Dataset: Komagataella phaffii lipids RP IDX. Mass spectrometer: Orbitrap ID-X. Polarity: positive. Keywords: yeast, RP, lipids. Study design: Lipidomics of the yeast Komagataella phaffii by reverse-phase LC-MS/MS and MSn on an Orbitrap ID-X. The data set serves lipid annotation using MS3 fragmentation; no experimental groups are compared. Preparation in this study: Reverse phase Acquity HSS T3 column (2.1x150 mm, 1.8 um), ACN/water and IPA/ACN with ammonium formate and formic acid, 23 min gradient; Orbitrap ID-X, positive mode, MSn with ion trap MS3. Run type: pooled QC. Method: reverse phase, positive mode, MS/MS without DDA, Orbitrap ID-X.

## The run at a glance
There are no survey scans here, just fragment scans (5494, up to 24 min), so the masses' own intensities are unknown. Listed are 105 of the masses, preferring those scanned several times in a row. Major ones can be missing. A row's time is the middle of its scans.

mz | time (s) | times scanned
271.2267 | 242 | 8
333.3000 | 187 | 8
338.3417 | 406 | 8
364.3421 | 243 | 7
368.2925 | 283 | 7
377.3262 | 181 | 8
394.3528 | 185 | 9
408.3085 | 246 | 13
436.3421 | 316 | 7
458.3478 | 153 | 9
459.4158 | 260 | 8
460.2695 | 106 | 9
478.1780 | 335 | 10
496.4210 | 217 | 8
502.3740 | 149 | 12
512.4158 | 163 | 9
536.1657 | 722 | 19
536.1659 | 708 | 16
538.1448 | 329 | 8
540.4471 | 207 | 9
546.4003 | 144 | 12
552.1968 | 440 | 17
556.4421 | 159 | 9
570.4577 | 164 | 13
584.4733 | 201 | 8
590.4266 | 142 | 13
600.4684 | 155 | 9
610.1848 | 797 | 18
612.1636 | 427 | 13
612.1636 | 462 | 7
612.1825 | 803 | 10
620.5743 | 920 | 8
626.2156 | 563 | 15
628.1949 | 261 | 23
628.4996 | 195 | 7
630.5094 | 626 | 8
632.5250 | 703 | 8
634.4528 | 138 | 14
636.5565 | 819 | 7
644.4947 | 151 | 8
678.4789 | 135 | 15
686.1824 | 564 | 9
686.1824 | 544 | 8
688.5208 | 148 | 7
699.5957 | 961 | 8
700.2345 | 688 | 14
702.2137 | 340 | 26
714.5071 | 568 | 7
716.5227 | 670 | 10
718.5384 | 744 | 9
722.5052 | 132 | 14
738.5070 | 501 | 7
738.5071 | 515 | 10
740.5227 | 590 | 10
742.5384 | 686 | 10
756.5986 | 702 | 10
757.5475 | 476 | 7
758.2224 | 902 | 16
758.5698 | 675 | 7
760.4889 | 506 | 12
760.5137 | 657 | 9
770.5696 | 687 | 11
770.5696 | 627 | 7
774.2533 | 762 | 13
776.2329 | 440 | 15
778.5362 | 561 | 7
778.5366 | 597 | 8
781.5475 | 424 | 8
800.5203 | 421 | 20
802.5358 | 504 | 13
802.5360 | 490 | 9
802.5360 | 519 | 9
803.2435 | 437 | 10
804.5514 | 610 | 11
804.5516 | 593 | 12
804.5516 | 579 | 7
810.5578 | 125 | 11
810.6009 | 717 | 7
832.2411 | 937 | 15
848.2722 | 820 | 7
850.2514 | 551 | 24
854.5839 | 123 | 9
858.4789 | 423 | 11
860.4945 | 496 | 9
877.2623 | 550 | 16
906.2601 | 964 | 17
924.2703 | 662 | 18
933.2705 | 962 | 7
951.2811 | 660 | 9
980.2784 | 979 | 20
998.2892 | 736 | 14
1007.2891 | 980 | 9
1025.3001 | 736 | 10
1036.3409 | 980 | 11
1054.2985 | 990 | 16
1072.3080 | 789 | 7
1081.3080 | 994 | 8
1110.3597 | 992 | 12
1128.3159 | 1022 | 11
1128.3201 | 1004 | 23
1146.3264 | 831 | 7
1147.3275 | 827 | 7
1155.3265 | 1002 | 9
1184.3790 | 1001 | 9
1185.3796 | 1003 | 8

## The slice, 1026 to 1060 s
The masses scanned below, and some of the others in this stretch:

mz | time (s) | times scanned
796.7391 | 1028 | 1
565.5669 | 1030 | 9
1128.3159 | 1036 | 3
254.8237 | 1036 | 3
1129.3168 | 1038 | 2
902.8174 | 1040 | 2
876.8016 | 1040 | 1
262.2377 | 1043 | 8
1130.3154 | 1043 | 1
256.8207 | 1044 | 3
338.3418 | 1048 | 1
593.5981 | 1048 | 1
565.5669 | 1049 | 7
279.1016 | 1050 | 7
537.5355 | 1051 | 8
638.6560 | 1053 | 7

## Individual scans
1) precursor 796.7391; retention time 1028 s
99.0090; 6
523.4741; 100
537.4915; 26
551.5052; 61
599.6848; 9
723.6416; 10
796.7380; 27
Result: Level 3: TG 46:0 | C49H94O6 | [M+NH4]+. Sum composition; the individual chains are not resolved.

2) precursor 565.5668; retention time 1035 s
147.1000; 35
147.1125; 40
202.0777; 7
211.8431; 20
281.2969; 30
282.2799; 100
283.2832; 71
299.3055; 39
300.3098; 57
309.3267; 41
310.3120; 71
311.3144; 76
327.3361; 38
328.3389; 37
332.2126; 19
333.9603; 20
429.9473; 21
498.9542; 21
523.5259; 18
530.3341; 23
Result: Composition C36H73N2O2+; not identified further. Much of the strong signal is not assigned to this ion.

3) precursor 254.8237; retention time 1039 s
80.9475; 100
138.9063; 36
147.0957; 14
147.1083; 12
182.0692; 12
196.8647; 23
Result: Reads as salt cluster ion (Cl4Na5+). Confidence 0.97.

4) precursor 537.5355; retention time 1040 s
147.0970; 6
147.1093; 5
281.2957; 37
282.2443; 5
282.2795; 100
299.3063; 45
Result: Likely N-[2-(hexadecanoylamino)ethyl]hexadecanamide, CCCCCCCCCCCCCCCC(=O)NCCNC(=O)CCCCCCCCCCCCCCC or a close isomer (C34H68N2O2, [M+H]+). Confidence 0.72.
Peak formulas, by exact mass: 282.2795 C18H36NO+

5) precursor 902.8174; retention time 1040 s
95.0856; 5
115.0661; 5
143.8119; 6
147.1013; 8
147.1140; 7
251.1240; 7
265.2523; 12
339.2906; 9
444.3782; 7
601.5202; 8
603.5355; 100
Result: [M+NH4]+ of TG 54:3, C57H104O6 (rule-based lipid annotation). Only the total of carbons and double bonds is known.
Peak formulas, by exact mass: 95.0856 C7H11+ | 147.1013 C7H15O3+ | 265.2523 C18H33O+

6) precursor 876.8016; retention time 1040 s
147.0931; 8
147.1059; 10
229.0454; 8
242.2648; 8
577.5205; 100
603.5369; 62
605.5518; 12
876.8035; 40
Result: [M+NH4]+ of TG 52:2, C55H102O6 (rule-based lipid annotation).

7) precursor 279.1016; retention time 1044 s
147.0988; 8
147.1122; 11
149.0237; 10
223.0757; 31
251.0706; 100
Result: Composition C18H15O3+; not identified further. Confidence 0.99.
Possible structures for C18H14O3 [M+H]+ (probability): 0.17 2-ethoxy-3-phenylnaphthalene-1,4-dione, CCOC1=C(c2ccccc2)C(=O)c2ccccc2C1=O | 0.83 something else
Peak formulas, by exact mass: 149.0237 C8H5O3+ (loss of C10H10) | 223.0757 C15H11O2+ (loss of C3H4O) | 251.0706 C16H11O3+ (loss of C2H4)

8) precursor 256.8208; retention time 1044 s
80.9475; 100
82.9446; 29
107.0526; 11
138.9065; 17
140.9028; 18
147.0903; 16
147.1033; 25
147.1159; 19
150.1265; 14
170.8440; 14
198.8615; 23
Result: Likely inorganic or metal-containing ion. Confidence 0.80.

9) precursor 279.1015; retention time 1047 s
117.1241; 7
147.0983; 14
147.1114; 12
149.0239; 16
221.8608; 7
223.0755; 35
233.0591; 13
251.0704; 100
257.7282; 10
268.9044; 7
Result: Tentative composition C18H15O3+. Confidence 0.67.
Peak formulas, by exact mass: 149.0239 C8H5O3+ (loss of C10H10) | 223.0755 C15H11O2+ (loss of C3H4O) | 233.0591 C16H9O2+ (loss of C2H6O) | 251.0704 C16H11O3+ (loss of C2H4)

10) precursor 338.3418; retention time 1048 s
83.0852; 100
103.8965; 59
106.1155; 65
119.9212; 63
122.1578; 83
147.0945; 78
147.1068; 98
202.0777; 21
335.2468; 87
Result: Tentative composition C22H44NO+. Much of the strong signal is not assigned to this ion.

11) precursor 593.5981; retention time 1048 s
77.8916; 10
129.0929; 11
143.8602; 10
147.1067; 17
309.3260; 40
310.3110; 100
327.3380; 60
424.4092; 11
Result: Composition C38H77N2O2+; not identified further.

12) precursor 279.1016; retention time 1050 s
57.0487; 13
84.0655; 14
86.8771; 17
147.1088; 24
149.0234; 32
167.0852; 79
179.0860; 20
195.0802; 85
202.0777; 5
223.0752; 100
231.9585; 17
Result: Composition C18H15O3+; not identified further. Confidence 0.99.
Possible structures for C18H14O3 [M+H]+ (probability): 0.25 2-ethoxy-3-phenylnaphthalene-1,4-dione, CCOC1=C(c2ccccc2)C(=O)c2ccccc2C1=O | 0.75 something else
Peak formulas, by exact mass: 149.0234 C8H5O3+ (loss of C10H10) | 167.0852 C13H11+ (loss of C5H4O3) | 179.0860 C14H11+ (loss of C4H4O3) | 195.0802 C14H11O+ (loss of C4H4O2) | 223.0752 C15H11O2+ (loss of C3H4O)

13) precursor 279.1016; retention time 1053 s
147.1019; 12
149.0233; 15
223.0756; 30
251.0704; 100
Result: Composition C18H15O3+; not identified further. Confidence 0.99.
Possible structures for C18H14O3 [M+H]+ (probability): 0.17 2-ethoxy-3-phenylnaphthalene-1,4-dione, CCOC1=C(c2ccccc2)C(=O)c2ccccc2C1=O | 0.83 something else
Peak formulas, by exact mass: 149.0233 C8H5O3+ (loss of C10H10) | 223.0756 C15H11O2+ (loss of C3H4O) | 251.0704 C16H11O3+ (loss of C2H4)

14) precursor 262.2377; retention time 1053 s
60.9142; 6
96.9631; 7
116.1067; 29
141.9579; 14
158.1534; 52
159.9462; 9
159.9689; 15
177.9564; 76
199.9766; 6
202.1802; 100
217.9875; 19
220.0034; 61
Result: Likely formula C14H31NO3 ([M+H]+, ion C14H32NO3+). Much of the strong signal is not assigned to this ion.

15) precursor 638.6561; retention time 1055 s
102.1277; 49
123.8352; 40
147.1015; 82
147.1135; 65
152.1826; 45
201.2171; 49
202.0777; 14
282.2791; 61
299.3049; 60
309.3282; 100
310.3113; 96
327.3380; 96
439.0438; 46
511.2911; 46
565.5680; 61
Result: Likely inorganic or metal-containing ion. This scan alone may not settle the call. Confidence 0.78.

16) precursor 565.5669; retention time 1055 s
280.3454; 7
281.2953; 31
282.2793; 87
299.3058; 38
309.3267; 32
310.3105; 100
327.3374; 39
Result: Likely N-[2-(hexadecanoylamino)ethyl]octadecanamide, CCCCCCCCCCCCCCCCCC(=O)NCCNC(=O)CCCCCCCCCCCCCCC or a close isomer (C36H72N2O2, [M+H]+). Confidence 0.73.
Peak formulas, by exact mass: 281.2953 C18H37N2+ | 282.2793 C18H36NO+ | 299.3058 C18H39N2O+ | 309.3267 C20H41N2+ | 310.3105 C20H40NO+

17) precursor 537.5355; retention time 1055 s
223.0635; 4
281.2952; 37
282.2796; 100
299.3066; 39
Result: Composition C34H69N2O2+; not identified further.

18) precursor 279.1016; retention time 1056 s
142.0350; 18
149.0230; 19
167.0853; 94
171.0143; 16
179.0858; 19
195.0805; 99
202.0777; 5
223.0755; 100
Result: Composition C18H15O3+; not identified further. Confidence 0.99.
Peak formulas, by exact mass: 149.0230 C8H5O3+ (loss of C10H10) | 167.0853 C13H11+ (loss of C5H4O3) | 179.0858 C14H11+ (loss of C4H4O3) | 195.0805 C14H11O+ (loss of C4H4O2) | 223.0755 C15H11O2+ (loss of C3H4O)

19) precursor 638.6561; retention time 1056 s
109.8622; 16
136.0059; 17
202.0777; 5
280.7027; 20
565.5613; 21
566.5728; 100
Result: Likely inorganic or metal-containing ion. Confidence 0.80.

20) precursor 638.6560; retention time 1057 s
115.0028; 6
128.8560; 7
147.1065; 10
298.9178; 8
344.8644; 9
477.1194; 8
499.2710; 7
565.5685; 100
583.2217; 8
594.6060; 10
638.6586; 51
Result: Likely inorganic or metal-containing ion. Confidence 0.80.

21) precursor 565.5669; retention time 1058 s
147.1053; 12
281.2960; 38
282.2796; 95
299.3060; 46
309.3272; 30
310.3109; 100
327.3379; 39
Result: Composition C36H73N2O2+; not identified further.

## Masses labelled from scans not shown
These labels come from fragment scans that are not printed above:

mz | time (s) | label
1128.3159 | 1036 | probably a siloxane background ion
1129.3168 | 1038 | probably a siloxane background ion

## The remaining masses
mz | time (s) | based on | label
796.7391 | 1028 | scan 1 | TG 46:0, C49H94O6 [M+NH4]+
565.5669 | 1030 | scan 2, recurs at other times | probably C36H73N2O2+ (the spectrum may be mixed) (perhaps background, or a peak's tail)
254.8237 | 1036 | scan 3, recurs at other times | probably a salt cluster ion (perhaps background, or a peak's tail)
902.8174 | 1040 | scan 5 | TG 54:3, C57H104O6 [M+NH4]+
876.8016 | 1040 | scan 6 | TG 52:2, C55H102O6 [M+NH4]+
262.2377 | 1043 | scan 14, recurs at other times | probably C14H31NO3 [M+H]+ (the spectrum may be mixed) (perhaps background, or a peak's tail)
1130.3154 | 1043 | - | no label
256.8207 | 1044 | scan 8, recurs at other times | probably an inorganic or metal-containing ion (perhaps background, or a peak's tail)
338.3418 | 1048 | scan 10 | tentatively C22H44NO+ (the spectrum may be mixed)
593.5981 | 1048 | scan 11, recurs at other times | probably C38H77N2O2+ (perhaps background, or a peak's tail)
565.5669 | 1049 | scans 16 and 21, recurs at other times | likely N-[2-(hexadecanoylamino)ethyl]octadecanamide or an isomer, C36H72N2O2 [M+H]+, usually a lab contaminant (perhaps background, or a peak's tail)
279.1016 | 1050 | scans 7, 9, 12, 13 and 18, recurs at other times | C18H15O3+ (perhaps background, or a peak's tail)
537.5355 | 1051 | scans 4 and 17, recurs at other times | likely N-[2-(hexadecanoylamino)ethyl]hexadecanamide or an isomer, C34H68N2O2 [M+H]+, usually a lab contaminant (perhaps background, or a peak's tail)
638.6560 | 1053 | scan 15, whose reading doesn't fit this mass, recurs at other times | no label (perhaps background, or a peak's tail)